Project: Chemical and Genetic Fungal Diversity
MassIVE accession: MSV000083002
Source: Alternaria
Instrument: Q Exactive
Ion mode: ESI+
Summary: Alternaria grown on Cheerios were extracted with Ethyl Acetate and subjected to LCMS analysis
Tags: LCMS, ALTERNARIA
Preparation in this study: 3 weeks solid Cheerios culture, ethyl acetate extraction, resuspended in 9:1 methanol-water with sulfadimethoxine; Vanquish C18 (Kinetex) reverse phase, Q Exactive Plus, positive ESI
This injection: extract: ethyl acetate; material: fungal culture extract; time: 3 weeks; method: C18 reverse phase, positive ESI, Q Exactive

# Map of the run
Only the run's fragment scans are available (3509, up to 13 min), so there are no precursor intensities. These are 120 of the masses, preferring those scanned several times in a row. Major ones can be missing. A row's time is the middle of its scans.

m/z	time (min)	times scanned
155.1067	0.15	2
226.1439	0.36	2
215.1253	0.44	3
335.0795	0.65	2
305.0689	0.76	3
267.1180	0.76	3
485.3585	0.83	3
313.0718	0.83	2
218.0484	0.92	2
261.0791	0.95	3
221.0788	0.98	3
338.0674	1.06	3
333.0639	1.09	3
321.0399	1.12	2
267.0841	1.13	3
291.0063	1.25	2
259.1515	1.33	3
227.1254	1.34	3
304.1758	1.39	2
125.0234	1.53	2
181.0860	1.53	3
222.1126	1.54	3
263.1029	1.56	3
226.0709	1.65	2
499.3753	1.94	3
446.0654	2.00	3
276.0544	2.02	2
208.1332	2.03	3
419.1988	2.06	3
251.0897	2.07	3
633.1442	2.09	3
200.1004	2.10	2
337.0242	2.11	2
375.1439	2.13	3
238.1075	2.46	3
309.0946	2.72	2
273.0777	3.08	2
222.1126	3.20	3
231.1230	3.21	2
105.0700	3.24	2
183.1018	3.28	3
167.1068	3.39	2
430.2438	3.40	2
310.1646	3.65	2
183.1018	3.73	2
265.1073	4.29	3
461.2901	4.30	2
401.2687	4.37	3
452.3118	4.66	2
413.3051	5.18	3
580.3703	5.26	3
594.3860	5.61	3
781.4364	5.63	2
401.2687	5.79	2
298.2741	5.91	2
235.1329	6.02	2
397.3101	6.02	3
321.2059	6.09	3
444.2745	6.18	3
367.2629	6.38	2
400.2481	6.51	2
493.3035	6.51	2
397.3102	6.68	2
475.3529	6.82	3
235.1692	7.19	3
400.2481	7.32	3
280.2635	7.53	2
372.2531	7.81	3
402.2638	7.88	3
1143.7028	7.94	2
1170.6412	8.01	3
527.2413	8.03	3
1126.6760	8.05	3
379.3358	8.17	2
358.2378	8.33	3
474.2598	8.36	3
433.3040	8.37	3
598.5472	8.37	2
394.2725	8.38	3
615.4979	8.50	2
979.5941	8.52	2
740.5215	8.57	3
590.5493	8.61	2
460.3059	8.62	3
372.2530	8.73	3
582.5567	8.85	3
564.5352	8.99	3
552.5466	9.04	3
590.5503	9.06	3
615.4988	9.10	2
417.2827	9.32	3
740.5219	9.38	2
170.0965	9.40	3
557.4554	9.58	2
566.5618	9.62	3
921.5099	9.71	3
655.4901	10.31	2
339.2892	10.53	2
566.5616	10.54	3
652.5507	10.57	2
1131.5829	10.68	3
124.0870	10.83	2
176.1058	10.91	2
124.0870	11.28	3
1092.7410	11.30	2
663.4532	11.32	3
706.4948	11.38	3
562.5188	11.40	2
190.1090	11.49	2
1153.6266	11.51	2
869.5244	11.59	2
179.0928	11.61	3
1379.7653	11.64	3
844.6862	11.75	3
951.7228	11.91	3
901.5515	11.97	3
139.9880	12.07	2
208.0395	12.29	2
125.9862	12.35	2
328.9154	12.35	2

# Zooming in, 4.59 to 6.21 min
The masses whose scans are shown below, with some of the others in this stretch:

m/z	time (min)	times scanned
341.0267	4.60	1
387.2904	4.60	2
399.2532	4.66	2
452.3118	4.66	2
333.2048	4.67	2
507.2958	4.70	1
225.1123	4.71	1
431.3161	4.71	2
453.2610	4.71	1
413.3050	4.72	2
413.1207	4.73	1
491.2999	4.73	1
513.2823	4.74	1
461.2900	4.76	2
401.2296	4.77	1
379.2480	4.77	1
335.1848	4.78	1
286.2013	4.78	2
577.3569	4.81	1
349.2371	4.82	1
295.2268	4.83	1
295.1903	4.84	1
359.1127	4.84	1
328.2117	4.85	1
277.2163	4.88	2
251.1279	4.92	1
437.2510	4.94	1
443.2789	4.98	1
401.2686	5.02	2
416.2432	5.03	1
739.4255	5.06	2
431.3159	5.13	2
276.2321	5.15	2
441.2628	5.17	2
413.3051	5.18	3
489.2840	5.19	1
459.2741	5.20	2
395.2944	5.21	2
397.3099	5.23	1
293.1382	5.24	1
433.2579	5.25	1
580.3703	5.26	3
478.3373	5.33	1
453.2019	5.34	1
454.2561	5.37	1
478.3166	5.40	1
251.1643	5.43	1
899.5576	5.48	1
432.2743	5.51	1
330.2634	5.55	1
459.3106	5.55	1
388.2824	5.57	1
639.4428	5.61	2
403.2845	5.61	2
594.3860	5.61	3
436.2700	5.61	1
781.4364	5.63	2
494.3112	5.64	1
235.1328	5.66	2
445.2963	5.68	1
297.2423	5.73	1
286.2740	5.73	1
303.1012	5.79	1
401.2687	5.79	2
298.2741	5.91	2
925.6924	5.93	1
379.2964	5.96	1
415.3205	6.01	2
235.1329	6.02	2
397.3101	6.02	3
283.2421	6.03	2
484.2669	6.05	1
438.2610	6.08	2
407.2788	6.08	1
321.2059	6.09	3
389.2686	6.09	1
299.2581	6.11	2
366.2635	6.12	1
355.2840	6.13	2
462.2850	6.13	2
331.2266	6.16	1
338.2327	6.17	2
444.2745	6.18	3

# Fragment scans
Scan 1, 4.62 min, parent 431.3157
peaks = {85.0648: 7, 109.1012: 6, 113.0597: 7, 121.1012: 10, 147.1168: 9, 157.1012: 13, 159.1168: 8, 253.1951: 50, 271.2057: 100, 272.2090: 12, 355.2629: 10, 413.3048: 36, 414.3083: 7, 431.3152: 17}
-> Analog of diosgenin (CC1CCC2(OC1)OC1CC3C4CC=C5CC(O)CCC5(C)C4CCC3(C)C1C2C); mass difference +15.9949, +O. Ion C27H43O4+, neutral C27H42O4. Suggests an extra oxygen (hydroxylated or oxidized form). Treat the relationship as a lead only.
Peaks: 109.1012 = C8H13+; 147.1168 = C11H15+; 157.1012 = C12H13+; 159.1168 = C12H15+; 253.1951 = C19H25+ (loss of C8H18O4); 271.2057 = C19H27O+ (loss of C8H16O3); 431.3152 = C27H43O4+ (precursor)

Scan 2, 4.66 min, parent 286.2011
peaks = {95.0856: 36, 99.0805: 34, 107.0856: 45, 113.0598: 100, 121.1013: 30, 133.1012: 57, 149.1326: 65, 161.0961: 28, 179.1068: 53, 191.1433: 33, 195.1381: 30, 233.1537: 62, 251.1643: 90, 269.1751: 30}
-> C15H28NO4+; most likely C15H24O4 as [M+NH4]+. No structure assigned. Estimated probability 0.99.
Peaks: 95.0856 = C7H11+ (loss of C8H17NO4); 99.0805 = C6H11O+ (loss of C9H17NO3); 107.0856 = C8H11+ (loss of C7H17NO4); 113.0598 = C6H9O2+ (loss of C9H19NO2); 133.1012 = C10H13+; 149.1326 = C11H17+ (loss of C4H11NO4); 191.1433 = C13H19O+; 195.1381 = C12H19O2+ (loss of C3H9NO2); 233.1537 = C15H21O2+ (loss of 2 H2O + NH3); 251.1643 = C15H23O3+ (loss of H2O + NH3); 269.1751 = C15H25O4+ (loss of NH3)

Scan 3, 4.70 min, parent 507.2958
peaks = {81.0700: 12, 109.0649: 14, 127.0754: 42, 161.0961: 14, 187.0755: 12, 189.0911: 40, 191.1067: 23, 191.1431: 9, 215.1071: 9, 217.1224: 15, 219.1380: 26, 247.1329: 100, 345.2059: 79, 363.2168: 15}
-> The ion is C28H43O8+. Estimated probability 0.94.
Peaks: 81.0700 = C6H9+; 109.0649 = C7H9O+; 127.0754 = C7H11O2+; 161.0961 = C11H13O+; 187.0755 = C12H11O2+; 189.0911 = C12H13O2+; 191.1067 = C12H15O2+; 191.1431 = C13H19O+; 215.1071 = C14H15O2+; 217.1224 = C14H17O2+; 219.1380 = C14H19O2+; 247.1329 = C15H19O3+; 345.2059 = C21H29O4+ (loss of C7H14O4); 363.2168 = C21H31O5+ (loss of C7H12O3)

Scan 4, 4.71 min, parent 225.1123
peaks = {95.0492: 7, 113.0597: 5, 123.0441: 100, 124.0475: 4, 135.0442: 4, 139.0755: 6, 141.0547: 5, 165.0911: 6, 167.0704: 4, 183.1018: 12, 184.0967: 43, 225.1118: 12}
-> C12H17O4+; most likely C12H16O4 as [M+H]+. No structure assigned. Estimated probability 0.96.
Peaks: 95.0492 = C6H7O+ (loss of C6H10O3); 113.0597 = C6H9O2+ (loss of C6H8O2); 123.0441 = C7H7O2+ (loss of C5H10O2); 135.0442 = C8H7O2+ (loss of C4H10O2); 139.0755 = C8H11O2+ (loss of C4H6O2); 141.0547 = C7H9O3+ (loss of C5H8O); 165.0911 = C10H13O2+ (loss of C2H4O2); 167.0704 = C9H11O3+ (loss of C3H6O); 183.1018 = C10H15O3+ (loss of C2H2O); 225.1118 = C12H17O4+ (precursor)

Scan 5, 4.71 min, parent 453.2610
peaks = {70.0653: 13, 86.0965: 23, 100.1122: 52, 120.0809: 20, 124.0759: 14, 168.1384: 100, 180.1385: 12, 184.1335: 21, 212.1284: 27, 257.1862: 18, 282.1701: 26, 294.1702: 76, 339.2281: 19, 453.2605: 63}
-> Formula candidates: C23H37N2O7+, score 0.25. Fragments with one fitting formula: 168.1384 C10H18NO+, 124.0759 C7H10NO+, 120.0809 C8H10N+, 100.1122 C6H14N+, 86.0965 C5H12N+, 70.0653 C4H8N+.

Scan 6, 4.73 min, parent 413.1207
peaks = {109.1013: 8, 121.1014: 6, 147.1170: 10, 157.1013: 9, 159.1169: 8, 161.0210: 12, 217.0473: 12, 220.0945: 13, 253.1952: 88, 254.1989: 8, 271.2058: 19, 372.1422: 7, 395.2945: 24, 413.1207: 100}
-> C20H22NaO8+; most likely C20H22O8 as [M+Na]+. No structure assigned.

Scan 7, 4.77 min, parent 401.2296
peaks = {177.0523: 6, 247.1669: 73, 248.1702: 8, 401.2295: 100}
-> C22H34NaO5+; most likely C22H34O5 as [M+Na]+. No structure assigned. Estimated probability 0.97. Class: Prenol lipids.
Ranked candidates for C22H34O5 [M+Na]+: 0.09 Tricycloalternarene 7b, COC1CCC2=C(CC3C(C(C)CCC(O)C(C)(C)O)=CCC3(C)O2)C1=O; 0.07 Tricycloalternarene 7a, COC1CCC(=O)C2=C1OC1(C)CC=C(C(C)CCC(O)C(C)(C)O)C1C2; 0.84 other
Peaks: 177.0523 = C8H10NaO3+; 247.1669 = C14H24NaO2+ (loss of C8H10O3); 401.2295 = C22H34NaO5+ (precursor)

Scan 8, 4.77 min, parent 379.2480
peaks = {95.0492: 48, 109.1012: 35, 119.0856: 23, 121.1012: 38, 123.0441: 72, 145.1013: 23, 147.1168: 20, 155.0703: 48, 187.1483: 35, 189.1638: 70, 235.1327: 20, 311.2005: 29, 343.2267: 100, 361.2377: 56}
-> Appears at about the same time as scan 7, and the two masses fit one molecule, C22H34O5, as [M+Na]+ there and [M+H]+ here. That would make the ion C22H35O5+.
Peaks: 95.0492 = C6H7O+; 109.1012 = C8H13+; 119.0856 = C9H11+; 123.0441 = C7H7O2+; 145.1013 = C11H13+; 147.1168 = C11H15+; 155.0703 = C8H11O3+; 187.1483 = C14H19+ (loss of C8H16O5); 189.1638 = C14H21+ (loss of C8H14O5); 235.1327 = C14H19O3+ (loss of C8H16O2); 311.2005 = C21H27O2+; 343.2267 = C22H31O3+ (loss of 2 H2O); 361.2377 = C22H33O4+ (loss of H2O)

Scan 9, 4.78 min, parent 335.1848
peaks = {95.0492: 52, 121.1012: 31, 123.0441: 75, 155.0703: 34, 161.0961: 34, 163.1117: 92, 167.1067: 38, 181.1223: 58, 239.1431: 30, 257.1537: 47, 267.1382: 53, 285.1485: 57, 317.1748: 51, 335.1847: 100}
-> The ion is C19H27O5+. Estimated probability 1.00.
Peaks: 95.0492 = C6H7O+; 123.0441 = C7H7O2+; 155.0703 = C8H11O3+ (loss of C11H16O2); 161.0961 = C11H13O+ (loss of C8H14O4); 163.1117 = C11H15O+ (loss of C8H12O4); 167.1067 = C10H15O2+ (loss of C9H12O3); 181.1223 = C11H17O2+ (loss of C8H10O3); 239.1431 = C17H19O+; 257.1537 = C17H21O2+ (loss of C2H6O3); 267.1382 = C18H19O2+; 285.1485 = C18H21O3+; 317.1748 = C19H25O4+ (loss of H2O); 335.1847 = C19H27O5+ (precursor)

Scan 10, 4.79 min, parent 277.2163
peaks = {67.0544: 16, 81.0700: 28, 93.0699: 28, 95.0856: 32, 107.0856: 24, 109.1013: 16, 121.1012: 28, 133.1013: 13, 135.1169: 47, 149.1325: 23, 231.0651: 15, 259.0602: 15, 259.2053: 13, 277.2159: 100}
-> The ion is C18H29O2+. Estimated probability 1.00.
Peaks: 67.0544 = C5H7+; 81.0700 = C6H9+ (loss of C12H20O2); 93.0699 = C7H9+ (loss of C11H20O2); 95.0856 = C7H11+ (loss of C11H18O2); 107.0856 = C8H11+ (loss of C10H18O2); 109.1013 = C8H13+ (loss of C10H16O2); 133.1013 = C10H13+ (loss of C8H16O2); 135.1169 = C10H15+ (loss of C8H14O2); 149.1325 = C11H17+ (loss of C7H12O2); 259.2053 = C18H27O+ (loss of H2O); 277.2159 = C18H29O2+ (precursor)

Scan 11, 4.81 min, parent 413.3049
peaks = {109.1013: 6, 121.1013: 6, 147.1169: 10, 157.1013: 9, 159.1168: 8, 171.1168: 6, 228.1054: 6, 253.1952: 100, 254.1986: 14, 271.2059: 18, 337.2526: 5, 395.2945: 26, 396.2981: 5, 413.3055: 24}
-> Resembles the [M+H-H2O]+ spectrum of diosgenin (CC1CCC2(OC1)OC1CC3C4CC=C5CC(O)CCC5(C)C4CCC3(C)C1C2C, m/z 397.3101); the precursor differs by +O. That gives C27H41O3+. The scaffold is a hypothesis.
Peaks: 109.1013 = C8H13+; 147.1169 = C11H15+; 157.1013 = C12H13+; 159.1168 = C12H15+; 171.1168 = C13H15+; 253.1952 = C19H25+ (loss of C8H16O3); 271.2059 = C19H27O+ (loss of C8H14O2); 395.2945 = C27H39O2+ (loss of H2O); 413.3055 = C27H41O3+ (precursor)

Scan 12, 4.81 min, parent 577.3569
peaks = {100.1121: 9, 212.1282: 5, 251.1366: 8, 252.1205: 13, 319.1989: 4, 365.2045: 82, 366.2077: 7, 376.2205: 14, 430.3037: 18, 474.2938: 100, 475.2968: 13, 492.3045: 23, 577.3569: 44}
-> C28H50N4NaO7+; most likely C28H50N4O7 as [M+Na]+. No structure assigned. Estimated probability 0.94.
Peaks: 100.1121 = C6H14N+; 212.1282 = C11H18NO3+; 251.1366 = C11H20N2NaO3+; 252.1205 = C11H19NNaO4+; 319.1989 = C16H28N2NaO3+; 376.2205 = C18H31N3NaO4+; 430.3037 = C23H41N3NaO3+ (loss of C5H9NO4); 474.2938 = C24H41N3NaO5+ (loss of C4H9NO2); 492.3045 = C24H43N3NaO6+ (loss of C4H7NO); 577.3569 = C28H50N4NaO7+ (precursor)

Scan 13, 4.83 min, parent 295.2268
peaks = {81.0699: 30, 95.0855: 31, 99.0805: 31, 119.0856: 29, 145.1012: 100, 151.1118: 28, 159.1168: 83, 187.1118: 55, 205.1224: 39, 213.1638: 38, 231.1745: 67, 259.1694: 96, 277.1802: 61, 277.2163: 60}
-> The ion is C18H31O3+. Estimated probability 1.00.
Peaks: 81.0699 = C6H9+; 95.0855 = C7H11+; 99.0805 = C6H11O+ (loss of C12H20O2); 119.0856 = C9H11+ (loss of C9H20O3); 145.1012 = C11H13+; 151.1118 = C10H15O+ (loss of C8H16O2); 159.1168 = C12H15+; 213.1638 = C16H21+; 231.1745 = C16H23O+; 277.2163 = C18H29O2+ (loss of H2O)

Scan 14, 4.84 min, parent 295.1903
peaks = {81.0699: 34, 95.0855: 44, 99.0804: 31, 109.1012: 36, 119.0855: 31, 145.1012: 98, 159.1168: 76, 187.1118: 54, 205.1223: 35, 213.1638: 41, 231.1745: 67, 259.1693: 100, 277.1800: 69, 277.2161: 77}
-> The ion is C17H27O4+. Estimated probability 1.00.
Peaks: 81.0699 = C6H9+; 95.0855 = C7H11+; 99.0804 = C6H11O+ (loss of C11H16O3); 109.1012 = C8H13+ (loss of C9H14O4); 119.0855 = C9H11+ (loss of C8H16O4); 145.1012 = C11H13+ (loss of C6H14O4); 159.1168 = C12H15+ (loss of C5H12O4); 205.1223 = C13H17O2+ (loss of C4H10O2); 213.1638 = C16H21+; 231.1745 = C16H23O+ (loss of CH2O2 + H2O); 259.1693 = C17H23O2+ (loss of 2 H2O); 277.1800 = C17H25O3+ (loss of H2O)

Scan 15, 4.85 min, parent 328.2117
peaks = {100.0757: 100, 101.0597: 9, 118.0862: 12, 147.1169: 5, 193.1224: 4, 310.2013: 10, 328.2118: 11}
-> The ion is C17H30NO5+. Estimated probability 0.98.
Peaks: 100.0757 = C5H10NO+; 101.0597 = C5H9O2+; 118.0862 = C5H12NO2+; 147.1169 = C11H15+ (loss of C6H15NO5); 193.1224 = C12H17O2+ (loss of C5H13NO3); 310.2013 = C17H28NO4+ (loss of H2O); 328.2118 = C17H30NO5+ (precursor)

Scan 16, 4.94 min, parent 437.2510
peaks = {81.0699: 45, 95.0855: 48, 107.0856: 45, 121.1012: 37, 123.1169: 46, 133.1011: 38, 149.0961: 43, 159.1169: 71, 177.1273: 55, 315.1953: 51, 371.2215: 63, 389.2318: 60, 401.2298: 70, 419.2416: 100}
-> Formula candidates: C22H38NaO7+, score 0.77. The first would be C22H38O7 as [M+Na]+. If C22H38NaO7+: assigned product ions: 419.2416 C22H36NaO6+, 315.1953 C20H27O3+, 177.1273 C12H17O+, 159.1169 C12H15+, 149.0961 C10H13O+, 133.1011 C10H13+, 123.1169 C9H15+, 107.0856 C8H11+, 95.0855 C7H11+, 81.0699 C6H9+. Neutral losses: H2O to 419.2416, 2 H2O to 401.2298.

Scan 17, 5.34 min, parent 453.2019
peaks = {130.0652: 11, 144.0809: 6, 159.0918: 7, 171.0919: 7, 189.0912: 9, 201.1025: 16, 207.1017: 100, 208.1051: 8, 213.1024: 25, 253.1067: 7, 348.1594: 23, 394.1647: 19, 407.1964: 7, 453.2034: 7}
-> C25H29N2O6+; most likely C25H28N2O6 as [M+H]+. No structure assigned. Estimated probability 0.93.
Peaks: 130.0652 = C9H8N+; 144.0809 = C10H10N+; 159.0918 = C10H11N2+; 171.0919 = C11H11N2+; 189.0912 = C12H13O2+; 201.1025 = C12H13N2O+; 207.1017 = C12H15O3+; 213.1024 = C13H13N2O+; 253.1067 = C13H17O5+; 348.1594 = C22H22NO3+ (loss of C3H7NO3); 394.1647 = C23H24NO5+ (loss of C2H5NO); 407.1964 = C24H27N2O4+ (loss of CH2O2); 453.2034 = C25H29N2O6+ (precursor)

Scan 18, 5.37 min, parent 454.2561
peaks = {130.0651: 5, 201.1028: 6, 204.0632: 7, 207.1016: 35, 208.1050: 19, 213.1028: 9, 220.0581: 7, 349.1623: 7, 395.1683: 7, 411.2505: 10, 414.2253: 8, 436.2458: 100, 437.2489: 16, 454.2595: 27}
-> C25H37NNaO5+; most likely C25H37NO5 as [M+Na]+. No structure assigned. Estimated probability 0.90.
Peaks: 130.0651 = C9H8N+; 204.0632 = C9H11NNaO3+; 207.1016 = C12H15O3+; 220.0581 = C9H11NNaO4+; 411.2505 = C24H36NaO4+ (loss of HNCO); 414.2253 = C22H33NNaO5+ (loss of C3H4); 436.2458 = C25H35NNaO4+ (loss of H2O); 454.2595 = C25H37NNaO5+ (precursor)

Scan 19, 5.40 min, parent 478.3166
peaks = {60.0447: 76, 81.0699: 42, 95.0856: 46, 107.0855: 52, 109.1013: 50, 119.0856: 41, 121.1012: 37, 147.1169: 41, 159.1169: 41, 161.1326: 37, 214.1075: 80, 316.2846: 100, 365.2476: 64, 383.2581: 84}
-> The ion is C27H44NO6+. Estimated probability 1.00.
Peaks: 81.0699 = C6H9+; 95.0856 = C7H11+; 107.0855 = C8H11+; 109.1013 = C8H13+; 119.0856 = C9H11+; 147.1169 = C11H15+; 159.1169 = C12H15+; 161.1326 = C12H17+; 214.1075 = C10H16NO4+; 316.2846 = C18H38NO3+ (loss of C9H6O3); 365.2476 = C25H33O2+; 383.2581 = C25H35O3+

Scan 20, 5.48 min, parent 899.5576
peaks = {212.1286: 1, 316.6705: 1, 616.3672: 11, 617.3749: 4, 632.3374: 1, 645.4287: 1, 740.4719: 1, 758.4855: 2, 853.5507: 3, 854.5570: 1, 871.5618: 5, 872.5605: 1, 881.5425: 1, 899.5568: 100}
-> Neutral losses: CO to 871.5618, CH2O2 to 853.5507.

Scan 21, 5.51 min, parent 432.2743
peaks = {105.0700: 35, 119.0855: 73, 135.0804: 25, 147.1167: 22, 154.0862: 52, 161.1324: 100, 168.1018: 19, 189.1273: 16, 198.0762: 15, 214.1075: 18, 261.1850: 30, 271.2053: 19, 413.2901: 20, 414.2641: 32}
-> C25H38NO5+; most likely C25H37NO5 as [M+H]+. No structure assigned. Estimated probability 0.97.
Peaks: 105.0700 = C8H9+; 119.0855 = C9H11+; 135.0804 = C9H11O+; 147.1167 = C11H15+; 154.0862 = C8H12NO2+; 161.1324 = C12H17+; 168.1018 = C9H14NO2+; 189.1273 = C13H17O+; 198.0762 = C9H12NO4+; 214.1075 = C10H16NO4+; 261.1850 = C17H25O2+ (loss of C8H13NO3); 271.2053 = C19H27O+ (loss of C6H11NO4); 414.2641 = C25H36NO4+ (loss of H2O)

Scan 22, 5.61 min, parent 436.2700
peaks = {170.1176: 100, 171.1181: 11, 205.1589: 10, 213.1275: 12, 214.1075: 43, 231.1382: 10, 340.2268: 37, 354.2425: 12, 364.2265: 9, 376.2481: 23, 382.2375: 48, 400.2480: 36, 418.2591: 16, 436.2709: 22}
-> C24H38NO6+; most likely C24H37NO6 as [M+H]+. No structure assigned. Estimated probability 0.76.
Peaks: 170.1176 = C9H16NO2+; 205.1589 = C14H21O+; 213.1275 = C15H17O+; 214.1075 = C10H16NO4+; 231.1382 = C15H19O2+; 340.2268 = C22H30NO2+; 354.2425 = C23H32NO2+; 364.2265 = C24H30NO2+; 376.2481 = C22H34NO4+ (loss of C2H4O2); 382.2375 = C24H32NO3+ (loss of 3 H2O); 400.2480 = C24H34NO4+ (loss of 2 H2O); 418.2591 = C24H36NO5+ (loss of H2O); 436.2709 = C24H38NO6+ (precursor)

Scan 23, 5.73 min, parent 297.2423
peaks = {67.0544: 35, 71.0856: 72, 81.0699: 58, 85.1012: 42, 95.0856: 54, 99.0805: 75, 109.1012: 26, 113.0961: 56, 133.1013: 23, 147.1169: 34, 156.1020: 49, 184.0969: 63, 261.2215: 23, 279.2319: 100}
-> FA 18:1;O2, C18H34O4, [M+H-H2O]+ (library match). Belongs to fatty acid.
Peaks: 67.0544 = C5H7+; 71.0856 = C5H11+; 81.0699 = C6H9+; 85.1012 = C6H13+; 95.0856 = C7H11+; 99.0805 = C6H11O+ (loss of C12H22O2); 109.1012 = C8H13+ (loss of C10H20O3); 113.0961 = C7H13O+ (loss of C11H20O2); 133.1013 = C10H13+; 147.1169 = C11H15+; 261.2215 = C18H29O+ (loss of 2 H2O); 279.2319 = C18H31O2+ (loss of H2O)

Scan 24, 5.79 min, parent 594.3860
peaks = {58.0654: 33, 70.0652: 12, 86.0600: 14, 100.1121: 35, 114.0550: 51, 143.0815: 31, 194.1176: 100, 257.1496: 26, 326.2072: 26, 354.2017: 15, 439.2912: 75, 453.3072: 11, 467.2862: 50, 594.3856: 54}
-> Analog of cyclo[N(Me)Ala-bAla-D-OLeu-Pro-Ile-N(Me)Ile] (CCC(C)C1NC(=O)C2CCCN2C(=O)C(CC(C)C)OC(=O)CCNC(=O)C(C)N(C)C(=O)C(C(C)CC)N(C)C1=O); mass difference -14.0157, -CH2. Likely C30H51N5O7, observed as [M+H]+. The formula is firmer than the structure.
Peaks: 58.0654 = C3H8N+; 86.0600 = C4H8NO+; 100.1121 = C6H14N+; 114.0550 = C5H8NO2+; 143.0815 = C6H11N2O2+; 194.1176 = C11H16NO2+; 257.1496 = C12H21N2O4+; 326.2072 = C16H28N3O4+; 439.2912 = C22H39N4O5+ (loss of C8H13NO2); 453.3072 = C23H41N4O5+ (loss of C7H11NO2); 467.2862 = C23H39N4O6+ (loss of C7H13NO); 594.3856 = C30H52N5O7+ (precursor)

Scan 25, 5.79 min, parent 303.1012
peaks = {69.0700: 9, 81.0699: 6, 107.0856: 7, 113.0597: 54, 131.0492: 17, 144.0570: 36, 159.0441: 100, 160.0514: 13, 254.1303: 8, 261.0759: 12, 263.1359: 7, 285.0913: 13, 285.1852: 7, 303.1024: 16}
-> C20H15O3+; most likely C20H14O3 as [M+H]+. No structure assigned. Estimated probability 0.95.
Ranked candidates for C20H14O3 [M+H]+: 0.11 1-(2-hydroxynaphthalen-1-yl)naphthalene-2,7-diol, Oc1ccc2ccc(O)c(-c3c(O)ccc4ccccc34)c2c1; 0.05 5-(5-hydroxynaphthalen-1-yl)oxynaphthalen-1-ol, Oc1cccc2c(Oc3cccc4c(O)cccc34)cccc12; 0.03 1-(2-hydroxynaphthalen-1-yl)naphthalene-2,6-diol, Oc1ccc2c(-c3c(O)ccc4ccccc34)c(O)ccc2c1 (in silico); 0.81 other
Peaks: 131.0492 = C9H7O+ (loss of C11H8O2); 144.0570 = C10H8O+•; 159.0441 = C10H7O2+ (loss of C10H8O); 160.0514 = C10H8O2+•; 285.0913 = C20H13O2+ (loss of H2O); 303.1024 = C20H15O3+ (precursor)

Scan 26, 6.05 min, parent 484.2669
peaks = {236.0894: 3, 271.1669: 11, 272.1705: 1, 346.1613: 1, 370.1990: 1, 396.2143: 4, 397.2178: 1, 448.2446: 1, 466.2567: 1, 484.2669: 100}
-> C26H39NNaO6+; most likely C26H39NO6 as [M+Na]+. No structure assigned. Estimated probability 0.92.
Peaks: 236.0894 = C10H15NNaO4+; 271.1669 = C16H24NaO2+; 370.1990 = C20H29NNaO4+ (loss of C6H10O2); 396.2143 = C22H31NNaO4+ (loss of C4H8O2); 466.2567 = C26H37NNaO5+ (loss of H2O); 484.2669 = C26H39NNaO6+ (precursor)

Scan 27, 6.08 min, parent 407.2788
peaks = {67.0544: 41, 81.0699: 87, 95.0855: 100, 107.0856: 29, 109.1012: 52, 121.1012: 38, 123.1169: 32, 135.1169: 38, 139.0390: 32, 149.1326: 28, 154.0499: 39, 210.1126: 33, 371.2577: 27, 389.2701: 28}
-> Best ion formula, uncertain: C24H39O5+. Estimated probability 0.78.
Peaks: 67.0544 = C5H7+; 81.0699 = C6H9+; 95.0855 = C7H11+; 107.0856 = C8H11+; 109.1012 = C8H13+; 123.1169 = C9H15+; 135.1169 = C10H15+; 139.0390 = C7H7O3+; 149.1326 = C11H17+; 371.2577 = C24H35O3+ (loss of 2 H2O); 389.2701 = C24H37O4+ (loss of H2O)

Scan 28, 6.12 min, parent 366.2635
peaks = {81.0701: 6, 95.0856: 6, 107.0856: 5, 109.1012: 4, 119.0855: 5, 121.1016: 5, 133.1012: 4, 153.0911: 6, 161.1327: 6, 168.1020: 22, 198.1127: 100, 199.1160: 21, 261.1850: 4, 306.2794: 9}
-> Best ion formula, uncertain: C21H36NO4+. Estimated probability 0.70.
Peaks: 81.0701 = C6H9+; 95.0856 = C7H11+; 107.0856 = C8H11+; 109.1012 = C8H13+; 119.0855 = C9H11+; 133.1012 = C10H13+; 153.0911 = C9H13O2+; 161.1327 = C12H17+; 168.1020 = C9H14NO2+ (loss of C12H22O2); 198.1127 = C10H16NO3+ (loss of C11H20O); 261.1850 = C17H25O2+ (loss of C4H11NO2)

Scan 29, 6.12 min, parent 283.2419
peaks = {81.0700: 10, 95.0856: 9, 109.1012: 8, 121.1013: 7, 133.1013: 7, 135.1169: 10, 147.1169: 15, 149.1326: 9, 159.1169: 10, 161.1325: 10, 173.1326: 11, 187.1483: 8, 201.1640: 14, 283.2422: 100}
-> The ion is C21H31+. Estimated probability 0.95.
Ranked candidates for C21H34O2 [M+H-2H2O]+: 0.08 C=CC1CCC2C3C(O)CC4CC(O)CCC4(C)C3CCC12C; 0.08 C=CC1CCC2C3CCC4CC(O)CCC4(C)C3CC(O)C12C; 0.84 other
Peaks: 81.0700 = C6H9+; 95.0856 = C7H11+ (loss of C14H20); 109.1012 = C8H13+ (loss of C13H18); 133.1013 = C10H13+ (loss of C11H18); 135.1169 = C10H15+ (loss of C11H16); 147.1169 = C11H15+ (loss of C10H16); 149.1326 = C11H17+ (loss of C10H14); 159.1169 = C12H15+ (loss of C9H16); 161.1325 = C12H17+ (loss of C9H14); 173.1326 = C13H17+ (loss of C8H14); 187.1483 = C14H19+ (loss of C7H12); 201.1640 = C15H21+ (loss of C6H10); 283.2422 = C21H31+ (precursor)

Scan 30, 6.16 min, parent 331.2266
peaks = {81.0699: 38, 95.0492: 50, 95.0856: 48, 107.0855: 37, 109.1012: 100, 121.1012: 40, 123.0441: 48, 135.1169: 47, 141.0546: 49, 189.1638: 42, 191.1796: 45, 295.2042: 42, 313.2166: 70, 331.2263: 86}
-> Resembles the [M+H-H2O]+ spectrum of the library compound (CC(C=O)=CCCC(C)C1CCC(C)C12CC=C(C)C(O)C2, m/z 287.2369); the precursor differs by +CO2. Ion formula C21H31O3+. The scaffold is a hypothesis.
Peaks: 81.0699 = C6H9+; 95.0856 = C7H11+; 107.0855 = C8H11+; 109.1012 = C8H13+; 123.0441 = C7H7O2+; 135.1169 = C10H15+ (loss of C11H16O3); 141.0546 = C7H9O3+ (loss of C14H22); 189.1638 = C14H21+ (loss of C7H10O3); 313.2166 = C21H29O2+ (loss of H2O); 331.2263 = C21H31O3+ (precursor)

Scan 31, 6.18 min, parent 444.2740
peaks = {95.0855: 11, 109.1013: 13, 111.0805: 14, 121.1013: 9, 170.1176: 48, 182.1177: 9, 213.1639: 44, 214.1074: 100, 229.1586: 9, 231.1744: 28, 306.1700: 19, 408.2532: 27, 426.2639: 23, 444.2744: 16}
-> The ion is C26H38NO5+. Estimated probability 1.00.
Peaks: 95.0855 = C7H11+; 109.1013 = C8H13+; 111.0805 = C7H11O+; 170.1176 = C9H16NO2+; 182.1177 = C10H16NO2+; 213.1639 = C16H21+; 214.1074 = C10H16NO4+; 229.1586 = C16H21O+; 231.1744 = C16H23O+; 306.1700 = C17H24NO4+ (loss of C9H14O); 408.2532 = C26H34NO3+ (loss of 2 H2O); 426.2639 = C26H36NO4+ (loss of H2O); 444.2744 = C26H38NO5+ (precursor)

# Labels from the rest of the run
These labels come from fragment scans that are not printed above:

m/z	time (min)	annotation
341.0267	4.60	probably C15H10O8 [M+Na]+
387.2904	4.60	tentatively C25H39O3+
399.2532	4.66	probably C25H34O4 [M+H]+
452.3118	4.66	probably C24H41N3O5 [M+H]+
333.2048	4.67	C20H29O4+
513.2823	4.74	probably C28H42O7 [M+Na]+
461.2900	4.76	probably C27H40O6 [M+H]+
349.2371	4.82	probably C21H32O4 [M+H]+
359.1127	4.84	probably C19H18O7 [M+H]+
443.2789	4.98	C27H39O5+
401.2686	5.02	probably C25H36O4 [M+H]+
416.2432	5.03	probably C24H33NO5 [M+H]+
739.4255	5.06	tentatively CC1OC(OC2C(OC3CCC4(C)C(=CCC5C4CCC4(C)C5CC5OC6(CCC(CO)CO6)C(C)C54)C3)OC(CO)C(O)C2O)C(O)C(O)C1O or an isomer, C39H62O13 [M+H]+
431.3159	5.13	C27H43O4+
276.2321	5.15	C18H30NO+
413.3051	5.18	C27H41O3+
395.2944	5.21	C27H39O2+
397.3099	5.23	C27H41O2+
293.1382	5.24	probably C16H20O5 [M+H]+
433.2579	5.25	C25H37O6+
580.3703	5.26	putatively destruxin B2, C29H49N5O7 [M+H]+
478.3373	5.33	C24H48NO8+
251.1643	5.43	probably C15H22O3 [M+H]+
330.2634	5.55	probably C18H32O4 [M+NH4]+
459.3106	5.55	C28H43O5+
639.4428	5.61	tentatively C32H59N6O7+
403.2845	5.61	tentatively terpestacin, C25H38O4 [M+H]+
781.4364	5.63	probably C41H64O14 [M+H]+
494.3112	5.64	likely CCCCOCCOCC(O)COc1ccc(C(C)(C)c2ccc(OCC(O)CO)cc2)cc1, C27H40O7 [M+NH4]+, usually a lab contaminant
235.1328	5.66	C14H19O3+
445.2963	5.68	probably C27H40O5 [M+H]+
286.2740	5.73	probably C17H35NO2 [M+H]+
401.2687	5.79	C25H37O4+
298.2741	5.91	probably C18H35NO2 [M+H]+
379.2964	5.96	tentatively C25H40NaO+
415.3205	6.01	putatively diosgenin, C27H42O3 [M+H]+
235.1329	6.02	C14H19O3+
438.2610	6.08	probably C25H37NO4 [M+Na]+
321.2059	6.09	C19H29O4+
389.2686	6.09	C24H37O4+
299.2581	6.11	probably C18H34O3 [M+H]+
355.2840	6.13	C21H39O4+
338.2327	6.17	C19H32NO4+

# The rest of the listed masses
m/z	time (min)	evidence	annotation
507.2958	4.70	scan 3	C28H43O8+
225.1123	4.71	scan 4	probably C12H16O4 [M+H]+
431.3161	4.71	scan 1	C27H43O4+
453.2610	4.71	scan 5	unassigned
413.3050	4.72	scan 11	C27H41O3+
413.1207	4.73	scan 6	probably C20H22O8 [M+Na]+
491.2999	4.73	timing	probably [M+H]+ of the molecule that gives 513.2823 (C28H42O7)
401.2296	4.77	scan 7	probably C22H34O5 [M+Na]+
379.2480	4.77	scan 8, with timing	probably [M+H]+ of the molecule that gives 401.2296 (C22H34O5)
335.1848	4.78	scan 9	C19H27O5+
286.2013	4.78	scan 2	probably C15H24O4 [M+NH4]+
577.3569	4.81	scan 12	probably C28H50N4O7 [M+Na]+
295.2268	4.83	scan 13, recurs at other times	C18H31O3+ (perhaps background, or a peak's tail)
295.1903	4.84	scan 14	C17H27O4+
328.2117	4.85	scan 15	C17H30NO5+
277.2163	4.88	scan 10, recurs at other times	C18H29O2+ (perhaps background, or a peak's tail)
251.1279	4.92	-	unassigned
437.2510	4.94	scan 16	unassigned
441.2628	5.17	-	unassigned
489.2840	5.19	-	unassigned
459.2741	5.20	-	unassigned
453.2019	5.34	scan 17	probably C25H28N2O6 [M+H]+
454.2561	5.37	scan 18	probably C25H37NO5 [M+Na]+
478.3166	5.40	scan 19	C27H44NO6+
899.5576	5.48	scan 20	unassigned
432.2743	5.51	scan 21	probably C25H37NO5 [M+H]+
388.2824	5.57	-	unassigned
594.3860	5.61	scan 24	probably C30H51N5O7 [M+H]+
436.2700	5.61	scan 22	probably C24H37NO6 [M+H]+
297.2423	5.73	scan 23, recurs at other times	putatively FA 18:1;O2, C18H34O4 [M+H-H2O]+ (perhaps background, or a peak's tail)
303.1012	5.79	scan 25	probably C20H14O3 [M+H]+
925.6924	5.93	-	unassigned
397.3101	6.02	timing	probably [M+H-H2O]+ of the molecule that gives 415.3205 (putatively diosgenin)
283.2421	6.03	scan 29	C21H31+
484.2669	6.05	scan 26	probably C26H39NO6 [M+Na]+
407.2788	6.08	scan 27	tentatively C24H39O5+
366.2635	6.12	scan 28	tentatively C21H36NO4+
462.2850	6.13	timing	probably [M+H]+ of the molecule that gives 484.2669 (C26H39NO6)
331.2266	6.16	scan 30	C21H31O3+
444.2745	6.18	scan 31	C26H38NO5+

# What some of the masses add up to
- At 4.74 min, 2 masses probably come from one molecule, C28H42O7: 513.2823 [M+Na]+ and 491.2999 [M+H]+.
- At 4.77 min, 2 masses probably come from one molecule, C22H34O5: 401.2296 [M+Na]+ and 379.2480 [M+H]+.
- At 6.01 min, 2 masses probably come from one molecule, putatively diosgenin (C27H42O3): 415.3205 [M+H]+ and 397.3101 [M+H-H2O]+.
- At 6.05 min, 2 masses probably come from one molecule, C26H39NO6: 484.2669 [M+Na]+ and 462.2850 [M+H]+.